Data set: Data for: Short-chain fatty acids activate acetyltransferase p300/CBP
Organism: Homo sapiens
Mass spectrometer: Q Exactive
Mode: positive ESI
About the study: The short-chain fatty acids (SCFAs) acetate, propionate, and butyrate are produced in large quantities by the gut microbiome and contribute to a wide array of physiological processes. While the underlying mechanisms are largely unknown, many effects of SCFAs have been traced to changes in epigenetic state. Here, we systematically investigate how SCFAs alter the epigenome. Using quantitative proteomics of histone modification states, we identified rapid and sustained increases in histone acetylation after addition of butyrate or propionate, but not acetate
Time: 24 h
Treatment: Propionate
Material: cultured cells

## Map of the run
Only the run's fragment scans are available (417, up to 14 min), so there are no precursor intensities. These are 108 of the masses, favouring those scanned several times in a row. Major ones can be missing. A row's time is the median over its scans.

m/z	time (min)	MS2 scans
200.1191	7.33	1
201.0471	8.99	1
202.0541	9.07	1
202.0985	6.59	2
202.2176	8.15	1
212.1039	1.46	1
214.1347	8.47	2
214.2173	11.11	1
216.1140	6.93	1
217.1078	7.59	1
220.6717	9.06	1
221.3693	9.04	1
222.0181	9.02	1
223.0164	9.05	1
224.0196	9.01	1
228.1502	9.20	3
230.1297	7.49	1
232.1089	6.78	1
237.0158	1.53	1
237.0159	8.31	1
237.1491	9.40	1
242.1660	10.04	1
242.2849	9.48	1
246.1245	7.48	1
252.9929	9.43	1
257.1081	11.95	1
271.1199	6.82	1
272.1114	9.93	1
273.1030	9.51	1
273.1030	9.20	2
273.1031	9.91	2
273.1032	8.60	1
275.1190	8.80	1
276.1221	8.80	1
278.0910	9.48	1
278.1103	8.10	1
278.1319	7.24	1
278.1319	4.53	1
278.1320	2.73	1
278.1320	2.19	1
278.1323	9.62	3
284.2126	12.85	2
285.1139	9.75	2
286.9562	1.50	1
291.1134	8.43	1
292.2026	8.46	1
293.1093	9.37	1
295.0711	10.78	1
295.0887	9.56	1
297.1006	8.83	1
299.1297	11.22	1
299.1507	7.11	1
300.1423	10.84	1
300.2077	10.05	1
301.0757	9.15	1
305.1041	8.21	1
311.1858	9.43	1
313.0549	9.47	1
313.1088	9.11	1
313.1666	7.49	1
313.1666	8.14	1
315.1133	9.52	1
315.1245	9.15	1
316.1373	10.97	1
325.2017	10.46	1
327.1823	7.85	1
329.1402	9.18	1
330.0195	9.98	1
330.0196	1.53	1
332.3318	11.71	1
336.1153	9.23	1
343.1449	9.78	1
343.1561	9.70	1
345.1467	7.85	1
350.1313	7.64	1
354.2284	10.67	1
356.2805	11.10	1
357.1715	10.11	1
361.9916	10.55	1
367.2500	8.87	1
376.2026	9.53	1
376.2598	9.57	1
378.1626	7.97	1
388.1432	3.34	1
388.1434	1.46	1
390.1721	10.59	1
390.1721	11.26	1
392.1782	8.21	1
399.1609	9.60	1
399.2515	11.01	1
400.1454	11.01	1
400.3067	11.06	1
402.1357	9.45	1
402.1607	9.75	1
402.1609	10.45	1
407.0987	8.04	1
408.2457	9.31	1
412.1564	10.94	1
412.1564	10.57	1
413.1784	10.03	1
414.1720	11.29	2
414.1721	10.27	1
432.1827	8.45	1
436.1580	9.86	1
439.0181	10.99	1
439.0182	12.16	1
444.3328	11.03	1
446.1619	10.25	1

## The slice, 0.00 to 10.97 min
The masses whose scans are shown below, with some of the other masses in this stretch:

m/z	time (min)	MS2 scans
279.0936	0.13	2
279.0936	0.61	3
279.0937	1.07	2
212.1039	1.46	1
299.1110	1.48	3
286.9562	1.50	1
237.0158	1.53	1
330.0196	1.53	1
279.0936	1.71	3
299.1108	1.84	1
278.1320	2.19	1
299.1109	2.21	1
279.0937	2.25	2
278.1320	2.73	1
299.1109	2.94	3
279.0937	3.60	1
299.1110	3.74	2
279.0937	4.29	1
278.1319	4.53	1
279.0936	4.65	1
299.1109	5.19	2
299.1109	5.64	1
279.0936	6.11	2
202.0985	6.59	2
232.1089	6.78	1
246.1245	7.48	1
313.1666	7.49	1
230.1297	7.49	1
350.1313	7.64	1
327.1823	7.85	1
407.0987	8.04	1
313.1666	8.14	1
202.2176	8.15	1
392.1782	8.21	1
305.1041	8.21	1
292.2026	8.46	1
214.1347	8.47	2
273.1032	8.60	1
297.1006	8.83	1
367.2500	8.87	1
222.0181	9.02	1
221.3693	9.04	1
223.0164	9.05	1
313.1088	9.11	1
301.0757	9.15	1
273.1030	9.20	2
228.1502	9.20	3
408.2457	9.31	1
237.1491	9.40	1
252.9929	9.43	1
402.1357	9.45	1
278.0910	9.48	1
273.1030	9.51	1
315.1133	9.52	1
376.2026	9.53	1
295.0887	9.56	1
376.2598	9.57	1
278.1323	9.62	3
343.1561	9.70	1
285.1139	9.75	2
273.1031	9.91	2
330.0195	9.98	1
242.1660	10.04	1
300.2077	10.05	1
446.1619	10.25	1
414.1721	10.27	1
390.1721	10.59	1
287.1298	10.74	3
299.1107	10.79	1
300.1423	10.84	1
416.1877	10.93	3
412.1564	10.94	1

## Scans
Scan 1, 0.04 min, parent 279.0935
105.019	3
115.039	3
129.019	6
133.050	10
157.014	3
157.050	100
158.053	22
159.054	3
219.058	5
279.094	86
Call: Ion formula probably C18H16OP+. Some main peaks are unassigned, so the spectrum may be mixed.

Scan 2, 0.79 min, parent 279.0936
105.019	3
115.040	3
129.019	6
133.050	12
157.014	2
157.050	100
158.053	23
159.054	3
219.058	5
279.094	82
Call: Ion formula probably C18H16OP+. Some main peaks are unassigned, so the spectrum may be mixed.

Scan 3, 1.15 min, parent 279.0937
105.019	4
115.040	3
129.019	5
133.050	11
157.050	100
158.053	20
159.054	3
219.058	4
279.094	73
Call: Ion formula probably C18H16OP+. Some main peaks are unassigned, so the spectrum may be mixed.

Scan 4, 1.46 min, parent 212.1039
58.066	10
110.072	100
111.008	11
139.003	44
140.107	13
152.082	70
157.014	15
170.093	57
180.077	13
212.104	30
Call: [M+H]+ of C9H13N3O3, probably methyl (2S)-2-acetamido-3-(1H-imidazol-5-yl)propanoate, COC(=O)C(Cc1cnc[nH]1)NC(C)=O. Confidence 0.74. Class: Carboxylic acids and derivatives.
Peak assignments: 58.066 C3H8N+ | 110.072 C5H8N3+ histidine immonium | 111.008 C5H3O3+ | 140.107 C8H14NO+ | 152.082 C7H10N3O+ (*C(Cc1cnc[nH]1)NC(C)=O) | 170.093 C7H12N3O2+ | 180.077 C8H10N3O2+ | 212.104 C9H14N3O3+ precursor
Ranked candidates for C9H13N3O3 [M+H]+: 74% methyl (2S)-2-acetamido-3-(1H-imidazol-5-yl)propanoate, COC(=O)C(Cc1cnc[nH]1)NC(C)=O | 26% something else

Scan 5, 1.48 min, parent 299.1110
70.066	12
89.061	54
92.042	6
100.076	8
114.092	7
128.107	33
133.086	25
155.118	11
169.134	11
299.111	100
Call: Fragments with one fitting formula: 133.086 C6H13O3+, 128.107 C7H14NO+, 114.092 C6H12NO+, 100.076 C5H10NO+. Often a marker: 133.086 (polyethylene glycol unit); isomers are possible.

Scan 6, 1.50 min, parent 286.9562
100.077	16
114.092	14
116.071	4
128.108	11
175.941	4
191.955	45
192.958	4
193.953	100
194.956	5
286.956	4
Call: Unknown.

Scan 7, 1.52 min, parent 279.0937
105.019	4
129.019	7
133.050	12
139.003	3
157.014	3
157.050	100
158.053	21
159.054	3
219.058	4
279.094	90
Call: Ion formula probably C18H16OP+. Some main peaks are unassigned, so the spectrum may be mixed.

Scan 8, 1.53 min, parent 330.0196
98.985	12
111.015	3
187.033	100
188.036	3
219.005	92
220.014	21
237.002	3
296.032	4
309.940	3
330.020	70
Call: Ion formula probably C15H12N3S3+. Confidence 0.66.
Peak assignments: 187.033 C10H7N2S+ | 219.005 C10H7N2S2+ | 220.014 C10H8N2S2+• | 296.032 C15H10N3S2+ | 330.020 C15H12N3S3+ precursor

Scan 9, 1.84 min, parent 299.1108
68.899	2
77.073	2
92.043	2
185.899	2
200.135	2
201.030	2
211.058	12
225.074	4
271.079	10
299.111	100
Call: [M+Na]+ of C12H20O7, probably Triethyl citrate, CCOC(=O)CC(O)(CC(=O)OCC)C(=O)OCC. Confidence 0.85. Class: Carboxylic acids and derivatives. This scan alone may not settle the call.
Peak assignments: 211.058 C8H12NaO5+ | 225.074 C9H14NaO5+ | 271.079 C10H16NaO7+ | 299.111 C12H20NaO7+ precursor
Ranked candidates for C12H20O7 [M+Na]+: 85% Triethyl citrate, CCOC(=O)CC(O)(CC(=O)OCC)C(=O)OCC | 15% something else

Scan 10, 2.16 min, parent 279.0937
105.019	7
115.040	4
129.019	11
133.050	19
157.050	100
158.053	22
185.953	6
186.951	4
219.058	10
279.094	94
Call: Ion formula probably C18H16OP+. Some main peaks are unassigned, so the spectrum may be mixed.

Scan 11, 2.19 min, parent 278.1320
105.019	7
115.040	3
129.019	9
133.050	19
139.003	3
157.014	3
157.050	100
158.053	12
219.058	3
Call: [M+H]+ of C12H20O7, probably Triethyl citrate, CCOC(=O)CC(O)(CC(=O)OCC)C(=O)OCC. What was isolated is the M+1 isotope of that ion. Confidence 0.78.

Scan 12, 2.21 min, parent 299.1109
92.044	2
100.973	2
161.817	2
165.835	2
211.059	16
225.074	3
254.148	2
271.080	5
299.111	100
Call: [M+Na]+ of C12H20O7, probably Triethyl citrate, CCOC(=O)CC(O)(CC(=O)OCC)C(=O)OCC. Confidence 0.89. Class: Carboxylic acids and derivatives.
Peak assignments: 211.059 C8H12NaO5+ | 225.074 C9H14NaO5+ | 271.080 C10H16NaO7+ | 299.111 C12H20NaO7+ precursor
Ranked candidates for C12H20O7 [M+Na]+: 89% Triethyl citrate, CCOC(=O)CC(O)(CC(=O)OCC)C(=O)OCC | 11% something else

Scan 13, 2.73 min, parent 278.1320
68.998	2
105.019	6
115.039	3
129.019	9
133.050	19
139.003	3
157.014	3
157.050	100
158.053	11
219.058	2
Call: [M+H]+ of C12H20O7, probably Triethyl citrate, CCOC(=O)CC(O)(CC(=O)OCC)C(=O)OCC. What was isolated is the M+1 isotope of that ion. Confidence 0.78.

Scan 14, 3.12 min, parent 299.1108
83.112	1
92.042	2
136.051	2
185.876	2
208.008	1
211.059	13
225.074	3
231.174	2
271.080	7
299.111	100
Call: [M+Na]+ of C12H20O7, probably Triethyl citrate, CCOC(=O)CC(O)(CC(=O)OCC)C(=O)OCC. Confidence 0.90.
Peak assignments: 211.059 C8H12NaO5+ | 225.074 C9H14NaO5+ | 271.080 C10H16NaO7+ | 299.111 C12H20NaO7+ precursor
Ranked candidates for C12H20O7 [M+Na]+: 90% Triethyl citrate, CCOC(=O)CC(O)(CC(=O)OCC)C(=O)OCC | 10% something else

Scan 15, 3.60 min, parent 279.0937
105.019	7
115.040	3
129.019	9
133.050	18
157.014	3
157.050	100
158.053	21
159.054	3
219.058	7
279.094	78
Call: Ion formula probably C18H16OP+. Some main peaks are unassigned, so the spectrum may be mixed.

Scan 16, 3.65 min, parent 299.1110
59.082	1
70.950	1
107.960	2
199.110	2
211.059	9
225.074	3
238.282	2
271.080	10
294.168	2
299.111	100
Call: [M+Na]+ of C12H20O7, probably Triethyl citrate, CCOC(=O)CC(O)(CC(=O)OCC)C(=O)OCC. Confidence 0.89.
Peak assignments: 211.059 C8H12NaO5+ | 225.074 C9H14NaO5+ | 271.080 C10H16NaO7+ | 299.111 C12H20NaO7+ precursor
Ranked candidates for C12H20O7 [M+Na]+: 89% Triethyl citrate, CCOC(=O)CC(O)(CC(=O)OCC)C(=O)OCC | 11% something else

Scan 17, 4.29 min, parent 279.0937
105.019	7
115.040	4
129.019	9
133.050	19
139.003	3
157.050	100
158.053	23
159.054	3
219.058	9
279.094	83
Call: Ion formula probably C18H16OP+. Some main peaks are unassigned, so the spectrum may be mixed.

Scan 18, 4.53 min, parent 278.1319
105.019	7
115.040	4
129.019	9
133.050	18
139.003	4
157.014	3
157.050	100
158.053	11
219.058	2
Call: [M+H]+ of C12H20O7; best candidate, uncertain: Triethyl citrate, CCOC(=O)CC(O)(CC(=O)OCC)C(=O)OCC. What was isolated is the M+1 isotope of that ion. Confidence 0.68.

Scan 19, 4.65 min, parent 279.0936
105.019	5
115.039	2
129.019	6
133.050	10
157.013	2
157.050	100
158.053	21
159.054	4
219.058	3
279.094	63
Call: Ion formula probably C18H16OP+. Some main peaks are unassigned, so the spectrum may be mixed.

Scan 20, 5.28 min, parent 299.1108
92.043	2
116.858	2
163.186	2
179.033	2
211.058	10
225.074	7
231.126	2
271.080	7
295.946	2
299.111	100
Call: [M+Na]+ of C12H20O7, probably Triethyl citrate, CCOC(=O)CC(O)(CC(=O)OCC)C(=O)OCC. Confidence 0.88.
Peak assignments: 179.033 C7H8NaO4+ | 211.058 C8H12NaO5+ | 225.074 C9H14NaO5+ | 271.080 C10H16NaO7+ | 299.111 C12H20NaO7+ precursor
Ranked candidates for C12H20O7 [M+Na]+: 88% Triethyl citrate, CCOC(=O)CC(O)(CC(=O)OCC)C(=O)OCC | 12% something else

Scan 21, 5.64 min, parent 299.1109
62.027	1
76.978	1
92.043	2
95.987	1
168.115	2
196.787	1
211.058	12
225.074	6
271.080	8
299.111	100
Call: [M+Na]+ of C12H20O7, probably Triethyl citrate, CCOC(=O)CC(O)(CC(=O)OCC)C(=O)OCC. Confidence 0.90.
Peak assignments: 211.058 C8H12NaO5+ | 225.074 C9H14NaO5+ | 271.080 C10H16NaO7+ | 299.111 C12H20NaO7+ precursor
Ranked candidates for C12H20O7 [M+Na]+: 90% Triethyl citrate, CCOC(=O)CC(O)(CC(=O)OCC)C(=O)OCC | 10% something else

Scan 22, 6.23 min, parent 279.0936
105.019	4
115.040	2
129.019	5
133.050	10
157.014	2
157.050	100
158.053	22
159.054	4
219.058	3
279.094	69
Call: Ion formula probably C18H16OP+. Some main peaks are unassigned, so the spectrum may be mixed.

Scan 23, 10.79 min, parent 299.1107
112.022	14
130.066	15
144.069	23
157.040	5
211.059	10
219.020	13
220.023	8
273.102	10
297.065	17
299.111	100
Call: Ion formula probably C12H20NaO7+. This scan alone may not settle the call.

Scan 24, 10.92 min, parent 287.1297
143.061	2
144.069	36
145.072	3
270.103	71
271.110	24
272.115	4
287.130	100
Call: Ion formula probably C18H15N4+. Confidence 0.67.
Peak assignments: 144.069 C9H8N2+• | 270.103 C18H12N3+ | 287.130 C18H15N4+ precursor

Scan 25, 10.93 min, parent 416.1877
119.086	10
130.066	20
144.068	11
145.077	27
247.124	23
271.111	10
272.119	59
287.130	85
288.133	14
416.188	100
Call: Fragments with one fitting formula: 145.077 C9H9N2+, 130.066 C9H8N+, 119.086 C9H11+. Often a marker: 130.066 (indole methylene); isomers are possible.

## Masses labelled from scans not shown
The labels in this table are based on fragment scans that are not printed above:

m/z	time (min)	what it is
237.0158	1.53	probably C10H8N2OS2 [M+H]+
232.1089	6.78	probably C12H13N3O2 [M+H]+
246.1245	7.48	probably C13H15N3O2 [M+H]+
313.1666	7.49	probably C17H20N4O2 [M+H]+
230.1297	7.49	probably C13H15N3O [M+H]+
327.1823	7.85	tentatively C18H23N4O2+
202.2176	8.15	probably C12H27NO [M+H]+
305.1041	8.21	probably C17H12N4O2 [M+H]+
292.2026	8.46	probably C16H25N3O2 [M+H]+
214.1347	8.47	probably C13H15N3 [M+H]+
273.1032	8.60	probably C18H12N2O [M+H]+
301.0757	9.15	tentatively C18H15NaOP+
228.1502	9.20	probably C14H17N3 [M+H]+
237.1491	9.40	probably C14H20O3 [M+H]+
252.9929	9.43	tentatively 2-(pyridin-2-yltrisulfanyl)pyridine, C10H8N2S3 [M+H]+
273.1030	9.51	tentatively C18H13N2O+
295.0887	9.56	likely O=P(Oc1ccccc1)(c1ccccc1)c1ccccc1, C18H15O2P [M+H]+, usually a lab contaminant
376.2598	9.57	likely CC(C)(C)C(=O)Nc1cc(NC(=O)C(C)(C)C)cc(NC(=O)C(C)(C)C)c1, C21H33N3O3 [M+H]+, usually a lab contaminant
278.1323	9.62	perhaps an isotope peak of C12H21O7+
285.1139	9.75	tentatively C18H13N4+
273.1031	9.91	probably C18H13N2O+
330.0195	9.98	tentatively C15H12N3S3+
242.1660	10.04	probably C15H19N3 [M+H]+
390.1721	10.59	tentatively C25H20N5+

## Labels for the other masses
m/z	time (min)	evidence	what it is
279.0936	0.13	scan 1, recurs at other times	tentatively C18H16OP+ (the spectrum may be mixed) (perhaps background, or a peak's tail)
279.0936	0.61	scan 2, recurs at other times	tentatively C18H16OP+ (the spectrum may be mixed) (perhaps background, or a peak's tail)
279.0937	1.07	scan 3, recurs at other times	tentatively C18H16OP+ (the spectrum may be mixed) (perhaps background, or a peak's tail)
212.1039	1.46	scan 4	likely methyl (2S)-2-acetamido-3-(1H-imidazol-5-yl)propanoate, C9H13N3O3 [M+H]+
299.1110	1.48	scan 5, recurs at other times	not assigned (perhaps background, or a peak's tail)
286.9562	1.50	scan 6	not assigned
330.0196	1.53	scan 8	tentatively C15H12N3S3+
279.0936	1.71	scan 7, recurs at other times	tentatively C18H16OP+ (the spectrum may be mixed) (perhaps background, or a peak's tail)
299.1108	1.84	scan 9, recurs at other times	likely Triethyl citrate, C12H20O7 [M+Na]+, usually a lab contaminant (perhaps background, or a peak's tail)
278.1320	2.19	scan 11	perhaps an isotope peak of C12H21O7+
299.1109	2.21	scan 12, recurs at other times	likely Triethyl citrate, C12H20O7 [M+Na]+, usually a lab contaminant (perhaps background, or a peak's tail)
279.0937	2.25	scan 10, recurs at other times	tentatively C18H16OP+ (the spectrum may be mixed) (perhaps background, or a peak's tail)
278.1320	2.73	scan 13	perhaps an isotope peak of C12H21O7+
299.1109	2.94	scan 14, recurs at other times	likely Triethyl citrate, C12H20O7 [M+Na]+, usually a lab contaminant (perhaps background, or a peak's tail)
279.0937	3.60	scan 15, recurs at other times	tentatively C18H16OP+ (the spectrum may be mixed) (perhaps background, or a peak's tail)
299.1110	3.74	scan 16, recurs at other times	likely Triethyl citrate, C12H20O7 [M+Na]+, usually a lab contaminant (perhaps background, or a peak's tail)
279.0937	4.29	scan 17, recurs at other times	tentatively C18H16OP+ (the spectrum may be mixed) (perhaps background, or a peak's tail)
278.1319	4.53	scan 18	perhaps an isotope peak of C12H21O7+
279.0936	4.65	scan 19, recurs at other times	tentatively C18H16OP+ (the spectrum may be mixed) (perhaps background, or a peak's tail)
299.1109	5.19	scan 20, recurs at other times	likely Triethyl citrate, C12H20O7 [M+Na]+, usually a lab contaminant (perhaps background, or a peak's tail)
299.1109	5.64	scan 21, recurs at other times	likely Triethyl citrate, C12H20O7 [M+Na]+, usually a lab contaminant (perhaps background, or a peak's tail)
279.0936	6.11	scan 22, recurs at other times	tentatively C18H16OP+ (the spectrum may be mixed) (perhaps background, or a peak's tail)
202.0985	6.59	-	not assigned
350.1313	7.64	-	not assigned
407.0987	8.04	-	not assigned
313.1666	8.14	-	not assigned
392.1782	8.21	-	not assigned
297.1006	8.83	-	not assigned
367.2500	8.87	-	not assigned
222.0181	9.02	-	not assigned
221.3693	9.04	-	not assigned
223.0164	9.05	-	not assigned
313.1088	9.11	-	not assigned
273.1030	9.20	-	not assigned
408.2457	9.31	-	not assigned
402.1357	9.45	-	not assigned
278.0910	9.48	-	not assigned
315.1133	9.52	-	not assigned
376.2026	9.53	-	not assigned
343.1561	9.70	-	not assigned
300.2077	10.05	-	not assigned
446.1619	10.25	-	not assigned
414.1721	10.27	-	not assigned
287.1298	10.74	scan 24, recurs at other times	tentatively C18H15N4+ (perhaps background, or a peak's tail)
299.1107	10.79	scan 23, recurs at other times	tentatively C12H20NaO7+ (perhaps background, or a peak's tail)
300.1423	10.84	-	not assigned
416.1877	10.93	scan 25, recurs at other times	not assigned (perhaps background, or a peak's tail)
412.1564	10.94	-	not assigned